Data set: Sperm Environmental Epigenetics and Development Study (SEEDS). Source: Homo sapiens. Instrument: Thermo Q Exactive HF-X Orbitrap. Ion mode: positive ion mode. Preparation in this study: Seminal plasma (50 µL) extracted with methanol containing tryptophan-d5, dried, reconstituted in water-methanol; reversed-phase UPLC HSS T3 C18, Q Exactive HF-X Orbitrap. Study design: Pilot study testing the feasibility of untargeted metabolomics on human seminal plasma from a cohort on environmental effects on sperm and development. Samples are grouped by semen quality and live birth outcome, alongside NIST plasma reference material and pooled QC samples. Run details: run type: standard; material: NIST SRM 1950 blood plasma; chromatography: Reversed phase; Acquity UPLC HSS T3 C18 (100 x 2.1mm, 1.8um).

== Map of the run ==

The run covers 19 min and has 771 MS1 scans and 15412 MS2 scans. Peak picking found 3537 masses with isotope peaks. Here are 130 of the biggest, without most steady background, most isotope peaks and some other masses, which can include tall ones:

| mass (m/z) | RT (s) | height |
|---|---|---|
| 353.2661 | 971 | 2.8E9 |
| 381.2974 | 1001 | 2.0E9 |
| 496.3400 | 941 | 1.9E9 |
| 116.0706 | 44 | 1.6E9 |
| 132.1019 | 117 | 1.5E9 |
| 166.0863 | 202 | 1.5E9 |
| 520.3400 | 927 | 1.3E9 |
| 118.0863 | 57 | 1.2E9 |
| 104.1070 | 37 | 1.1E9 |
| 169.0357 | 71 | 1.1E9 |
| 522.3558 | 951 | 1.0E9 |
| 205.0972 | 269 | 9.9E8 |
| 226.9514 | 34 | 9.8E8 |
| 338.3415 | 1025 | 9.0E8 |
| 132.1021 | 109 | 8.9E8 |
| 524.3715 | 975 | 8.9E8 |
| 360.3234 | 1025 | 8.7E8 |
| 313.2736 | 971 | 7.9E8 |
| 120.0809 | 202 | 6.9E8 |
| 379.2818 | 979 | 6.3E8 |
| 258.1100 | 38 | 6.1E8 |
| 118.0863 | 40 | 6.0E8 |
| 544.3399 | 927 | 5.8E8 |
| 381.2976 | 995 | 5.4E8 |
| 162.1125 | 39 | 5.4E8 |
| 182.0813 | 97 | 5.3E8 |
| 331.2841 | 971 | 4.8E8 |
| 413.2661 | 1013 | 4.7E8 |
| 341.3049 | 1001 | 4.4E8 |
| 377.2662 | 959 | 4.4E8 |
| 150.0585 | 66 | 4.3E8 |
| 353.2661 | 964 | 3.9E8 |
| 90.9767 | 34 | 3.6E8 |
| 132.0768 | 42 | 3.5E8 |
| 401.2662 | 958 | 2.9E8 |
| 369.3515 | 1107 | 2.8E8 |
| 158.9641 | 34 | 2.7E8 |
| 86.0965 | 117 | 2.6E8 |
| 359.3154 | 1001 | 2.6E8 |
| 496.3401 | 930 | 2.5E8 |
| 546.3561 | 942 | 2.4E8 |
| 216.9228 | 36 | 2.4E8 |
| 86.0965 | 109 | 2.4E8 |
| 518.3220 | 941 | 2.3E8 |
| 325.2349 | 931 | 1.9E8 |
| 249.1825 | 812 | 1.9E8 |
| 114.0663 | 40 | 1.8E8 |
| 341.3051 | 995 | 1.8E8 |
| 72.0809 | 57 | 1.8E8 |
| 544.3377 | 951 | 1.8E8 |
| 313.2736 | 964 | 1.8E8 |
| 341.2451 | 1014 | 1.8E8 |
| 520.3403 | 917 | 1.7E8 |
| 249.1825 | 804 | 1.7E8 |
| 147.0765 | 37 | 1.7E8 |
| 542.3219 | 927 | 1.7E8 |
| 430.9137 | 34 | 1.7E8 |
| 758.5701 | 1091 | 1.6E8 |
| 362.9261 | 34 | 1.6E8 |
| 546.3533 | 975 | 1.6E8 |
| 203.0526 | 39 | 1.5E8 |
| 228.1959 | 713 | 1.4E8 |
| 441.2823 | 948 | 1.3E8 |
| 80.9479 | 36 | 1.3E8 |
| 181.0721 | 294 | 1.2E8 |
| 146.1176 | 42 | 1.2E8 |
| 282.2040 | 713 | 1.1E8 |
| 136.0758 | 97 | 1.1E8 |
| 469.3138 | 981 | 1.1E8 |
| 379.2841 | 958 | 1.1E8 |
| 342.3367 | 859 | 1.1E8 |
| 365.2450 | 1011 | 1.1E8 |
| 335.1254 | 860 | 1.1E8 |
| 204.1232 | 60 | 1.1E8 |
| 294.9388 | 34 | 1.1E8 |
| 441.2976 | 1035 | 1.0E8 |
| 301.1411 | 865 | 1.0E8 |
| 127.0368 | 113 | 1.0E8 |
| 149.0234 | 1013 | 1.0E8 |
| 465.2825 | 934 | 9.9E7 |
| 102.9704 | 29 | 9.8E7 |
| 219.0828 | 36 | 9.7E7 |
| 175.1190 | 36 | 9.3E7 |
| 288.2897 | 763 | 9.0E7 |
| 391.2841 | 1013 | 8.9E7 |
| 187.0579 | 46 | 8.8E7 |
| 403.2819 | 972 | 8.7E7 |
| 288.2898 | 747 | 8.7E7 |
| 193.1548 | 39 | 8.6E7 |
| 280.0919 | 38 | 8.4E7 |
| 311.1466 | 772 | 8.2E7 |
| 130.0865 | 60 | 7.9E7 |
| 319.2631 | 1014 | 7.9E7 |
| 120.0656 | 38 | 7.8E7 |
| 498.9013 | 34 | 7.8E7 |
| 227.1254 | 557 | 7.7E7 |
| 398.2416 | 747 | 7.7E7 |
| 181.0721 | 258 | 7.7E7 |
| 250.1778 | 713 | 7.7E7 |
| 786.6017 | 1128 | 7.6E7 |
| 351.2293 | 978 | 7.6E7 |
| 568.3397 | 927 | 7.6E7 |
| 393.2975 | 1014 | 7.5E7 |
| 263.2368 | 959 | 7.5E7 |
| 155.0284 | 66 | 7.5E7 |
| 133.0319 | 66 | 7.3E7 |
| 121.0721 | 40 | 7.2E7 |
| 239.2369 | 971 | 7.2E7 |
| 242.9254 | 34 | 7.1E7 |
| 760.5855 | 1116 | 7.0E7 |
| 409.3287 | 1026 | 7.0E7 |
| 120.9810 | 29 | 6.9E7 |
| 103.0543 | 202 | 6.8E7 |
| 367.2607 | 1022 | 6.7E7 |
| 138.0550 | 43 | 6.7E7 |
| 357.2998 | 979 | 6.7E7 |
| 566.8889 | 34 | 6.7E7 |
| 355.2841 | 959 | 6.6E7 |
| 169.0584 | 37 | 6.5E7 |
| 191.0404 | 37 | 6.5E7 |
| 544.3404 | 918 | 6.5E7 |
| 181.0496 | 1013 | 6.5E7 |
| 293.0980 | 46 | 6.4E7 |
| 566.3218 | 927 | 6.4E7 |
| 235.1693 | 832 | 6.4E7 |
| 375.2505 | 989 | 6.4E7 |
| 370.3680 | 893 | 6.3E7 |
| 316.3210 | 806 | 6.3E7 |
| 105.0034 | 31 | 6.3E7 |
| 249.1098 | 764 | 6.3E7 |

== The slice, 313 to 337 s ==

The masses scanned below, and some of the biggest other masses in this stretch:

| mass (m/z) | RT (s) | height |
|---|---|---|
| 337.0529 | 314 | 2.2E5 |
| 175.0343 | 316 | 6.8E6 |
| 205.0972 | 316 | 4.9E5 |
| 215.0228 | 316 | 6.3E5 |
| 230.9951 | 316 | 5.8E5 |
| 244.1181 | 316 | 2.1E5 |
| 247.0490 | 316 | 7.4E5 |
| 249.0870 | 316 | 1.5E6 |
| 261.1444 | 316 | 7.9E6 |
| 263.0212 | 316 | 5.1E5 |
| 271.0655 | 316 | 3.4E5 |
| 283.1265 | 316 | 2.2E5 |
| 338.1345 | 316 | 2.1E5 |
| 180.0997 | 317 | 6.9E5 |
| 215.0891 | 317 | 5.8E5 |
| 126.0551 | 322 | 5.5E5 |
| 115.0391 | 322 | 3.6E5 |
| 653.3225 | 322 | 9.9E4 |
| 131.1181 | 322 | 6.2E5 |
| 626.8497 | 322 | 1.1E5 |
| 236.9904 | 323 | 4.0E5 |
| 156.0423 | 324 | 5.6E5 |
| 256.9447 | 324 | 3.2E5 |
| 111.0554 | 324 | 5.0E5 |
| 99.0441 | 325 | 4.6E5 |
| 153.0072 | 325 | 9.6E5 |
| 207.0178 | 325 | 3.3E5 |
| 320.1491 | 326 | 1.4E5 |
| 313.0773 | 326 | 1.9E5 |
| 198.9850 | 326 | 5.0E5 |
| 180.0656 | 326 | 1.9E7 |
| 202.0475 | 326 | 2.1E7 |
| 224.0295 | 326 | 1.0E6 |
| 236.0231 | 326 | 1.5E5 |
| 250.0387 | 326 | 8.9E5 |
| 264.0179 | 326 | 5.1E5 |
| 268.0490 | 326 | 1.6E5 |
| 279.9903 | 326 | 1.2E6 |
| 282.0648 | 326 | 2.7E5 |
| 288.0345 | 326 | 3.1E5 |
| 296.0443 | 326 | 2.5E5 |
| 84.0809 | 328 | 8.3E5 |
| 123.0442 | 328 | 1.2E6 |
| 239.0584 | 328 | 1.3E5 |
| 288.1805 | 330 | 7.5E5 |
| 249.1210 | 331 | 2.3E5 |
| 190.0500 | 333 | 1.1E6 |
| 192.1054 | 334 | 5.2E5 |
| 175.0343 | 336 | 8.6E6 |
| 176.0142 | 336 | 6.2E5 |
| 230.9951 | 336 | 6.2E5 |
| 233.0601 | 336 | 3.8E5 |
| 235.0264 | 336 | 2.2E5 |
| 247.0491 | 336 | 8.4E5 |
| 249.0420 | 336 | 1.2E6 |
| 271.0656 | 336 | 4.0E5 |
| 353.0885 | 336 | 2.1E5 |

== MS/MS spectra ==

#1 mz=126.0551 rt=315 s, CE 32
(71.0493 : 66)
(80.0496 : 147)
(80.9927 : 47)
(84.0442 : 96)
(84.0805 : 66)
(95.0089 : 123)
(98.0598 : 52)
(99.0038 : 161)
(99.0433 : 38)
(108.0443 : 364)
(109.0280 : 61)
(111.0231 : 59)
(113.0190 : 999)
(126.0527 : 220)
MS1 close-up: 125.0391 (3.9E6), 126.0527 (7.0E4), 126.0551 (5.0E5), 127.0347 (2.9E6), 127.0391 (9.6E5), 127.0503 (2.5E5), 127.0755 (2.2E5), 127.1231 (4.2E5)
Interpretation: Tentative composition C6H8NO2+. Much of the strong signal is not assigned to this ion. The spectrum may be mixed.

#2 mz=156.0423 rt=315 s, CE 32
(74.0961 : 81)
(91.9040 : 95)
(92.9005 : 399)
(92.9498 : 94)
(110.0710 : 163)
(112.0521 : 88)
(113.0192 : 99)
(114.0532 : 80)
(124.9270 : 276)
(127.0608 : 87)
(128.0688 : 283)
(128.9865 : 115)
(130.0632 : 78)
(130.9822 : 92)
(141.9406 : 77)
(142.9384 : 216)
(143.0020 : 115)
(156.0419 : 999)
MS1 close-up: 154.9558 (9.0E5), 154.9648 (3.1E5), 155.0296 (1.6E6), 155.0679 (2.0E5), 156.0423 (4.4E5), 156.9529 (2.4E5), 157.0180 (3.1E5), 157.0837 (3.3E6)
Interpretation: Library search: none. Formula: undetermined. Losses from the precursor: CO2 to 112.0521.

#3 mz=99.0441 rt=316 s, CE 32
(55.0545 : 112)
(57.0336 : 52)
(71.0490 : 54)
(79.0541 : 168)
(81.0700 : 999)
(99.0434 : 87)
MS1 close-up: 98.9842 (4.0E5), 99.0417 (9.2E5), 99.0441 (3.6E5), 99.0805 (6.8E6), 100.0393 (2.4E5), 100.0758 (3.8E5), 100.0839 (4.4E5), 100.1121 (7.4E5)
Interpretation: Tentative composition C5H7O2+. This scan alone may not settle the call. The spectrum may be mixed.

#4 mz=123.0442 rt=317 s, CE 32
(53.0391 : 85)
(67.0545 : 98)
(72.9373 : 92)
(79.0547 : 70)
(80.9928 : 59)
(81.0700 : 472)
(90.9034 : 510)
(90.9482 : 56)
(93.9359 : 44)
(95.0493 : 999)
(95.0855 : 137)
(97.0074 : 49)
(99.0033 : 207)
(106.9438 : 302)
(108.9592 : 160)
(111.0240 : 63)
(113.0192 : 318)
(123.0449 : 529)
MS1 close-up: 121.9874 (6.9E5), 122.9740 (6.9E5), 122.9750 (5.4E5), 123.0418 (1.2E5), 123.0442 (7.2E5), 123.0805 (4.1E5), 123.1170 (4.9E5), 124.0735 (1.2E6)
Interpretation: Likely formula C7H6O2 ([M+H]+, ion C7H7O2+). The spectrum may be mixed.

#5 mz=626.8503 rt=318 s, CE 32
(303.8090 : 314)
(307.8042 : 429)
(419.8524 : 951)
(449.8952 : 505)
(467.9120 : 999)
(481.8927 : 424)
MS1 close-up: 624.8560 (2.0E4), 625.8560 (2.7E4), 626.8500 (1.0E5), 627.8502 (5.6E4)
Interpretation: Likely inorganic or metal-containing ion.

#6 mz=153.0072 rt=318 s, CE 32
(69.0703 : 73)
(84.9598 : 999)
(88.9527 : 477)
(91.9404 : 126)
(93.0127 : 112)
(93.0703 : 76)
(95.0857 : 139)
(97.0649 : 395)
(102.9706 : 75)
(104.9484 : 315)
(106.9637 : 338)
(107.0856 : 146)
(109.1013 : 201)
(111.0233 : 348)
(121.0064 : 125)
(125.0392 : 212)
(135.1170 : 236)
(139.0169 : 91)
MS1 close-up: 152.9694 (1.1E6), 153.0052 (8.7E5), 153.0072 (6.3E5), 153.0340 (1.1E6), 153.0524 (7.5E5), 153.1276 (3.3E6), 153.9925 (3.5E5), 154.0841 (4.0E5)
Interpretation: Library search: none. Formula: undetermined. The spectrum may be mixed.

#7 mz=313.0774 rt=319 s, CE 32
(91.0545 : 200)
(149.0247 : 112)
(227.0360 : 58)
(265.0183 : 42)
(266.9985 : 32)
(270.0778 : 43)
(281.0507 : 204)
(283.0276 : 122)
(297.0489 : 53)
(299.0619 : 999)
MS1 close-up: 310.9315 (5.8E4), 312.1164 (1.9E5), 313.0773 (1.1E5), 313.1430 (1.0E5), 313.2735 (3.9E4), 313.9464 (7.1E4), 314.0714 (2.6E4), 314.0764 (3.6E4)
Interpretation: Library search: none. Formula: undetermined. Small ions: 91.0545 C7H7+. Commonly read as 91.0545 (benzyl or tropylium), though other structures fit. The spectrum may be mixed.

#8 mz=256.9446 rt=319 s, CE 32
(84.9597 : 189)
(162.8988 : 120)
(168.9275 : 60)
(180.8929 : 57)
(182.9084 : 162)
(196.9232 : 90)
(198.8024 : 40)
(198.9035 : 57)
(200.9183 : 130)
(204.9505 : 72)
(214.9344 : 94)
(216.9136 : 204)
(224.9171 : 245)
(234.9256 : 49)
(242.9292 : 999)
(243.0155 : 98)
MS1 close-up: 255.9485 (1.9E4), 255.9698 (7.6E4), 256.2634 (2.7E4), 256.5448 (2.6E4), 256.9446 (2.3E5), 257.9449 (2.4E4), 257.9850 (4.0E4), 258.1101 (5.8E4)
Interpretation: Likely inorganic or metal-containing ion.

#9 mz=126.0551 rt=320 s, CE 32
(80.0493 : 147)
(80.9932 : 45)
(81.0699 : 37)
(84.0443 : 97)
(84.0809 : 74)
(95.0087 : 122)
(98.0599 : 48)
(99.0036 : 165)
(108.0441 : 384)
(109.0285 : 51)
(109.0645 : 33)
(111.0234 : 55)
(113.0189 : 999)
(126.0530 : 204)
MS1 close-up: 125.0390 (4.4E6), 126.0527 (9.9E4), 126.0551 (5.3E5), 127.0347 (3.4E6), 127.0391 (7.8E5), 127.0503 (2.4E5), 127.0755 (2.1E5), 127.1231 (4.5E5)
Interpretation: Tentative composition C6H8NO2+. Much of the strong signal is not assigned to this ion. The spectrum may be mixed.

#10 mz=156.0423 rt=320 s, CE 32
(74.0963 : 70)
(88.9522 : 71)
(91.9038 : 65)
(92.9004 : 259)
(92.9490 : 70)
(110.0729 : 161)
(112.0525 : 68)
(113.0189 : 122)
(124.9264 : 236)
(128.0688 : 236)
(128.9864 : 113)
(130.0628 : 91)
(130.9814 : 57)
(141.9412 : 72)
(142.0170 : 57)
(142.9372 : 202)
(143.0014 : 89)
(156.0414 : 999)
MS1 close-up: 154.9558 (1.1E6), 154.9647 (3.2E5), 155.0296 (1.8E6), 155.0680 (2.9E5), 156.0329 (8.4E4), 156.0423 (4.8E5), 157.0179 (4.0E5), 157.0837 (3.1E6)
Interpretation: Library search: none. Formula: undetermined. The spectrum may be mixed.

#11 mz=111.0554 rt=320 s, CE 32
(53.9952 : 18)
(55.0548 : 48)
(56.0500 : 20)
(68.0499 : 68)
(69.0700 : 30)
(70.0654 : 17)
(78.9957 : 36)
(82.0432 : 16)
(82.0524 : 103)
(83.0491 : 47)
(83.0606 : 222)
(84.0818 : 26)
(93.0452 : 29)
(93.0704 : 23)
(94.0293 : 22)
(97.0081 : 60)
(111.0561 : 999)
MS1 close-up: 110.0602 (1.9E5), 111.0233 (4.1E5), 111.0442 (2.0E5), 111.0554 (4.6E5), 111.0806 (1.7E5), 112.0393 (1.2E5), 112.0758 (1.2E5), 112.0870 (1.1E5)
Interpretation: Likely formula C5H6N2O ([M+H]+, ion C5H7N2O+). The spectrum may be mixed.
Ranked candidates for C5H6N2O [M+H]+:
  Imidazole-4-acetaldehyde, O=CCc1c[nH]cn1 0.25
  something else 0.75
Assigned peaks:
  55.0548 = C4H7+
  56.0500 = C3H6N+
  68.0499 = C4H6N+
  83.0606 = C4H7N2+
  93.0452 = C5H5N2+
  94.0293 = C5H4NO+
  111.0561 = C5H7N2O+ (precursor)

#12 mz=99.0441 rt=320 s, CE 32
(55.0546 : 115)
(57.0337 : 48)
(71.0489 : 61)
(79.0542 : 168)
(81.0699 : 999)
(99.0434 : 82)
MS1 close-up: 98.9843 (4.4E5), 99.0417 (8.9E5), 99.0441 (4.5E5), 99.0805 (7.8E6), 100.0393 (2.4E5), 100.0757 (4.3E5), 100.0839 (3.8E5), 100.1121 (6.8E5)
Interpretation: Likely formula C5H6O2 ([M+H]+, ion C5H7O2+). The spectrum may be mixed.

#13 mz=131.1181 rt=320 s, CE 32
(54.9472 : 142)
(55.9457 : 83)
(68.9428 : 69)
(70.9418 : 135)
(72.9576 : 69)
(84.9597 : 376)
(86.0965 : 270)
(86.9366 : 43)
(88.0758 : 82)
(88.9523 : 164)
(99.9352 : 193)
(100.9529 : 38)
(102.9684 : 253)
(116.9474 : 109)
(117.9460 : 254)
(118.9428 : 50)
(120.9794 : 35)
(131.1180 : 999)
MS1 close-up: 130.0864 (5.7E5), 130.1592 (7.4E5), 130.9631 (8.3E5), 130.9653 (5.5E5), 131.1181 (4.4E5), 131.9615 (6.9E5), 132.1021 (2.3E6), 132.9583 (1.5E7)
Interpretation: Likely inorganic or metal-containing ion. The spectrum may be mixed.

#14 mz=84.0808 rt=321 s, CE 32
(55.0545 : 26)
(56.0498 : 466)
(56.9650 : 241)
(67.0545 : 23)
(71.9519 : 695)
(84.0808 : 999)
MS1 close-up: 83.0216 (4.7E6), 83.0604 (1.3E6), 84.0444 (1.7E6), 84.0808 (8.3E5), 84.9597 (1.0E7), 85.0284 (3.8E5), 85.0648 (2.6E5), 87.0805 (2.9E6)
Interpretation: Ion formula C5H10N+; adduct and structure open. The spectrum may be mixed.

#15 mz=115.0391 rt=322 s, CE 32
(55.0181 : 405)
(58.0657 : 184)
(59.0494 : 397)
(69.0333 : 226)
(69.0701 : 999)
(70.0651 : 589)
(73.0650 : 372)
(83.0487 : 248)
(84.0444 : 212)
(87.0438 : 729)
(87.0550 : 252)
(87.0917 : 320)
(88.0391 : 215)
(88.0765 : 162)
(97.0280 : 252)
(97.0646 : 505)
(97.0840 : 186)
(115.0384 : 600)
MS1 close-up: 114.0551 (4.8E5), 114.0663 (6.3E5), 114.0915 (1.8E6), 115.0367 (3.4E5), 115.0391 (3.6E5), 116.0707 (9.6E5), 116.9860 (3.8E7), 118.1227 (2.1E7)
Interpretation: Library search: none. Formula: undetermined. Losses from the precursor: CO to 87.0438, C2H4O2 to 55.0181. Small ions: 87.0438 C4H7O2+, 69.0333 C4H5O+, 59.0494 C3H7O+, 55.0181 C3H3O+. The spectrum may be mixed.

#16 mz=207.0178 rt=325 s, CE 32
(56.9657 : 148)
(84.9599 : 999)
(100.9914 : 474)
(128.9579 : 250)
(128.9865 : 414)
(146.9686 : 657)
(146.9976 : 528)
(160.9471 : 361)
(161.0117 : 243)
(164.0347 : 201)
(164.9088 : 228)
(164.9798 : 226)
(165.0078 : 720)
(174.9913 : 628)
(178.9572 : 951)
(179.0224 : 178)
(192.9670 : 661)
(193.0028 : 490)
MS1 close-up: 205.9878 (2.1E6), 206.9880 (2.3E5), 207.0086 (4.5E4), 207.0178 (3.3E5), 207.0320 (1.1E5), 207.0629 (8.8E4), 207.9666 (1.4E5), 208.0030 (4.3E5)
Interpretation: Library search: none. Formula: undetermined. Losses from the precursor: CH4O to 174.9913, C2H2O to 165.0078, C2H4O2 to 146.9976. The spectrum may be mixed.

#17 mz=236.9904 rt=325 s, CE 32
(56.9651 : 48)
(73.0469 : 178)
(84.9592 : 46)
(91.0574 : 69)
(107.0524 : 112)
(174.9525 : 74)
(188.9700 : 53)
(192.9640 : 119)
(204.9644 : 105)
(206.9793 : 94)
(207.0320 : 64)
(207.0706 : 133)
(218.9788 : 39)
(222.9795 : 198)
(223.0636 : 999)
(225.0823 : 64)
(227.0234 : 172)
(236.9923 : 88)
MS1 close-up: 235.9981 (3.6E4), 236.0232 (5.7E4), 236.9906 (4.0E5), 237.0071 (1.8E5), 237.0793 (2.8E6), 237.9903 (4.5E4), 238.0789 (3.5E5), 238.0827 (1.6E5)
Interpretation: Likely siloxane background ion. The spectrum may be mixed.

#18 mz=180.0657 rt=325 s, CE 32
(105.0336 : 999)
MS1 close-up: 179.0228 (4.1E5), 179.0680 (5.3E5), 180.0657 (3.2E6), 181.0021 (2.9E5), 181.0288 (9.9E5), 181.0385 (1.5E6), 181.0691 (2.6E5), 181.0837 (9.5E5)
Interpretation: Ion formula C9H10NO3+; adduct and structure open.
Assigned peaks:
  105.0336 = C7H5O+

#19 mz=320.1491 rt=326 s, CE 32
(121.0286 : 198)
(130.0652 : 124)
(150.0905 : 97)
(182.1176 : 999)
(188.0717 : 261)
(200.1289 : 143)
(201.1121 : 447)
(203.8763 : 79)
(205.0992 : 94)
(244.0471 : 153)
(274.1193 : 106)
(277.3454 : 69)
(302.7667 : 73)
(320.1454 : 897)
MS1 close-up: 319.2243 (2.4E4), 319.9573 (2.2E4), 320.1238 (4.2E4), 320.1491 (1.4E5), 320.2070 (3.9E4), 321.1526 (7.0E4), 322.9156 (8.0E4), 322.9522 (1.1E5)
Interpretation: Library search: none. Formula: undetermined. Small ions: 130.0652 C9H8N+.

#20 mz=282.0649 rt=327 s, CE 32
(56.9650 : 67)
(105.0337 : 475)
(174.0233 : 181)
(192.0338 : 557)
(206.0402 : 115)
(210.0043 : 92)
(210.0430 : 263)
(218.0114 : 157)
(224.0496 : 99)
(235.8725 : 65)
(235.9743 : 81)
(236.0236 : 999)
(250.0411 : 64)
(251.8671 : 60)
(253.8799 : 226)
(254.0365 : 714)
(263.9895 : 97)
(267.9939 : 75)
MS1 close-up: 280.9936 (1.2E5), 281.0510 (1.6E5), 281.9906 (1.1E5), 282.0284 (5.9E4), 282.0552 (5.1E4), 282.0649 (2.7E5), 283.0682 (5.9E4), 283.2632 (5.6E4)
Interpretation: Probably not a sample metabolite as such: calcium adduct ion, CaC12H15N2O2Na+. The spectrum may be mixed.

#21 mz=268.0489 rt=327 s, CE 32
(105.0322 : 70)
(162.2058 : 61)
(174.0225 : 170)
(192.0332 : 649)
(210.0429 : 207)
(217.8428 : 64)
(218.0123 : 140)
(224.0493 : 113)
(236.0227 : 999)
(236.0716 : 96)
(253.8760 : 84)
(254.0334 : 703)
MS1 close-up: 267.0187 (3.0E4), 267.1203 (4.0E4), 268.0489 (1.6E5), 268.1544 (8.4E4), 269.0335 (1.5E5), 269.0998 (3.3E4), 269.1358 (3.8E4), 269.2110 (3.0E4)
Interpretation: Probably not a sample metabolite as such: calcium adduct ion, CaC10H14NO5+. This scan alone may not settle the call.

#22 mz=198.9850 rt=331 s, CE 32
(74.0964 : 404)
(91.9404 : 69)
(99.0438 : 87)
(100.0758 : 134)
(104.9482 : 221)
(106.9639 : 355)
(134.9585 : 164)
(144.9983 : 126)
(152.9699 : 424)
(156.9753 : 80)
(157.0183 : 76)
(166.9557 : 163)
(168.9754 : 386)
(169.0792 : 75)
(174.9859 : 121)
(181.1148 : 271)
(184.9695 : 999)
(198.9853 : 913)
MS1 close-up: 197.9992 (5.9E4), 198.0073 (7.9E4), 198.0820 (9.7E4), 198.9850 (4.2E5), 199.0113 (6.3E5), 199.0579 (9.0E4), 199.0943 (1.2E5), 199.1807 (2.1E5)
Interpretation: Likely inorganic or metal-containing ion. The spectrum may be mixed.

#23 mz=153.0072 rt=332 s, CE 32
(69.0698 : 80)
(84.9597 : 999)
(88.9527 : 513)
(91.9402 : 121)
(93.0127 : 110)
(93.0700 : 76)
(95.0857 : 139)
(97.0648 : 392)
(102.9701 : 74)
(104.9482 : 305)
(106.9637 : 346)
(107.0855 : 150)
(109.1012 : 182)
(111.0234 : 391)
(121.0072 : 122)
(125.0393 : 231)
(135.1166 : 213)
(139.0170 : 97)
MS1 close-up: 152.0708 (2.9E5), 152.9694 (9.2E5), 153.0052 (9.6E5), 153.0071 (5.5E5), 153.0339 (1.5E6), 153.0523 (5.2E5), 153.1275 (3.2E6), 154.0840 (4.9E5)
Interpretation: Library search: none. Formula: undetermined. The spectrum may be mixed.

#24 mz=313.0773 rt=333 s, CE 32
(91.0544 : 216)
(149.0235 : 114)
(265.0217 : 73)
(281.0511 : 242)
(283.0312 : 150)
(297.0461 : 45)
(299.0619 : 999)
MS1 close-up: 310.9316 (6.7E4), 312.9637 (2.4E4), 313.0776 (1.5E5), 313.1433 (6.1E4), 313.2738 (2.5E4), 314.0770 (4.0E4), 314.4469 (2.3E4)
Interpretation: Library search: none. Formula: undetermined. Losses from the precursor: CH4O to 281.0511. Small ions: 91.0544 C7H7+. Commonly read as 91.0544 (benzyl or tropylium), though other structures fit.

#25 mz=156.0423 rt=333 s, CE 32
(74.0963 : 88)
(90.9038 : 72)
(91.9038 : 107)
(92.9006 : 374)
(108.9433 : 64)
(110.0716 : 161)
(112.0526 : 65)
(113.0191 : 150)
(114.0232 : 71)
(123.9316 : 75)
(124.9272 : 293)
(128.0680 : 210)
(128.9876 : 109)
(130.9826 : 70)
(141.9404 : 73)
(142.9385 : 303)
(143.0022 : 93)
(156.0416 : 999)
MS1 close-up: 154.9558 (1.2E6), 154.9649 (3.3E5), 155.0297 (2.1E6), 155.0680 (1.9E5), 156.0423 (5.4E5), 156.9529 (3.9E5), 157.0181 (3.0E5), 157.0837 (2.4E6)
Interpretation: Tentative composition C8H7NNaO+. Possibly formed in the source. Much of the strong signal is not assigned to this ion. The spectrum may be mixed.

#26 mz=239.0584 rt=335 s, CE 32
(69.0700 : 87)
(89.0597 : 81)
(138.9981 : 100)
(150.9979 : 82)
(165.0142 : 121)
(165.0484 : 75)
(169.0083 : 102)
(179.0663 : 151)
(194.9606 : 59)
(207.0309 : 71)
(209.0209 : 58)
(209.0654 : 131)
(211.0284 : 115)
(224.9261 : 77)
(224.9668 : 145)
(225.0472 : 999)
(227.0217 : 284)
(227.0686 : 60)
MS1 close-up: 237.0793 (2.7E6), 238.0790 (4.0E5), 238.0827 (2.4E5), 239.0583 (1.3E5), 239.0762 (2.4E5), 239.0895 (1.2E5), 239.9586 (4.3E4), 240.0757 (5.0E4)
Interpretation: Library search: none. Formula: undetermined. Small ions: 89.0597 C4H9O2+, 69.0700 C5H9+. The spectrum may be mixed.

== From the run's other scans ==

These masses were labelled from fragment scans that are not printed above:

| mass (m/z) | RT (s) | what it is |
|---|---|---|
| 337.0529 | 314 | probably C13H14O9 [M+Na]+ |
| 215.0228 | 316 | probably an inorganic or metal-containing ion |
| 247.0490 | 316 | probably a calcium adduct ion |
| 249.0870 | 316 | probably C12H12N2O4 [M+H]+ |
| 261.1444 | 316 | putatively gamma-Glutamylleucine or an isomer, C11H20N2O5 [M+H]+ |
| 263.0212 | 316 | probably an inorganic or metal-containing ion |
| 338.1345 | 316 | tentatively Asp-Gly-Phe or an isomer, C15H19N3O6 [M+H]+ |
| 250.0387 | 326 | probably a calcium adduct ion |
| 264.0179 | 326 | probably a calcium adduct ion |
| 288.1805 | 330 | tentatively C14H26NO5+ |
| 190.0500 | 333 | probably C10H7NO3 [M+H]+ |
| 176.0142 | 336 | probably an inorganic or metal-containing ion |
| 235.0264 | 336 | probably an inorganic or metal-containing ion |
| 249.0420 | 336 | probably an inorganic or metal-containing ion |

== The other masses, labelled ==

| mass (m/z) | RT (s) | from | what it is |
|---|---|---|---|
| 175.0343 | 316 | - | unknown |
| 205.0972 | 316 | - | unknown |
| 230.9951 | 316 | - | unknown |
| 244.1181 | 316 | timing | probably [M+H-NH3]+ of the molecule that gives 261.1444 (putatively gamma-Glutamylleucine or an isomer) |
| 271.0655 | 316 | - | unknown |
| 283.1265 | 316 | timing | probably [M+Na]+ of the molecule that gives 261.1444 (putatively gamma-Glutamylleucine or an isomer) |
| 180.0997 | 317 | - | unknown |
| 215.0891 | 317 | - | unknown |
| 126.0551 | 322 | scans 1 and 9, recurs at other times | tentatively C6H8NO2+ (the spectrum may be mixed) (perhaps background, or a peak's tail) |
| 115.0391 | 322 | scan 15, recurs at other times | unknown (perhaps background, or a peak's tail) |
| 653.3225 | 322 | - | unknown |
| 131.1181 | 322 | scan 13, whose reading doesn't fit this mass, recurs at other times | unknown (perhaps background, or a peak's tail) |
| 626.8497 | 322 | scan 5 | probably an inorganic or metal-containing ion |
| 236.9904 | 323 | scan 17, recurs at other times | probably a siloxane background ion (perhaps background, or a peak's tail) |
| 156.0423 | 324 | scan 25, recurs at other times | tentatively C8H7NNaO+ (the spectrum may be mixed) (perhaps background, or a peak's tail) |
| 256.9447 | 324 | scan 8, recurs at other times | probably an inorganic or metal-containing ion (perhaps background, or a peak's tail) |
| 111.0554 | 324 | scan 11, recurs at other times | probably C5H6N2O [M+H]+ (the spectrum may be mixed) (perhaps background, or a peak's tail) |
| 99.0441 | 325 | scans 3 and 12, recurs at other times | probably C5H6O2 [M+H]+ (the spectrum may be mixed) (perhaps background, or a peak's tail) |
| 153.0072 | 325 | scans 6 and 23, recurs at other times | unknown (perhaps background, or a peak's tail) |
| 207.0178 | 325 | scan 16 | unknown |
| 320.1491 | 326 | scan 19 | unknown |
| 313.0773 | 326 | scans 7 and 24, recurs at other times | unknown (perhaps background, or a peak's tail) |
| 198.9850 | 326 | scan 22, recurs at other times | probably an inorganic or metal-containing ion (perhaps background, or a peak's tail) |
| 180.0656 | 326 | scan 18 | C9H10NO3+, which with 202.0475 and 224.0295 fits [M+H]+ of C9H9NO3 |
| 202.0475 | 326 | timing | probably [M+Na]+ of the molecule that gives 180.0656 (C9H9NO3) |
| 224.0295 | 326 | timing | probably [M+2Na-H]+ of the molecule that gives 180.0656 (C9H9NO3) |
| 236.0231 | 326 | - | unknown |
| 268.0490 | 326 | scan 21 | probably a calcium adduct ion |
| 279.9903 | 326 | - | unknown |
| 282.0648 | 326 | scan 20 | probably a calcium adduct ion |
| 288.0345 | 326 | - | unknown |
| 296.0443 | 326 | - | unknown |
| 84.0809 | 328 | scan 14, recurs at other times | probably C5H10N+ (the spectrum may be mixed) (perhaps background, or a peak's tail) |
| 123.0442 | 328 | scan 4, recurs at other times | probably C7H6O2 [M+H]+ (the spectrum may be mixed) (perhaps background, or a peak's tail) |
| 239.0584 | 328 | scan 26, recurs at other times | unknown (perhaps background, or a peak's tail) |
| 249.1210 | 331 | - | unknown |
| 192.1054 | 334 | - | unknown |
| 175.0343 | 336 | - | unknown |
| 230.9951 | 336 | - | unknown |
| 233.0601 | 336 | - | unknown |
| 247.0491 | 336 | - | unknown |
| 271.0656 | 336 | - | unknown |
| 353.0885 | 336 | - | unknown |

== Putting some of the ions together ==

- At 316 s, 3 masses probably come from one molecule, putatively gamma-Glutamylleucine or an isomer (C11H20N2O5): 261.1444 [M+H]+, 283.1265 [M+Na]+ and 244.1181 [M+H-NH3]+.
- At 326 s, 3 masses probably come from one molecule, C9H9NO3: 180.0656 [M+H]+, 202.0475 [M+Na]+ and 224.0295 [M+2Na-H]+.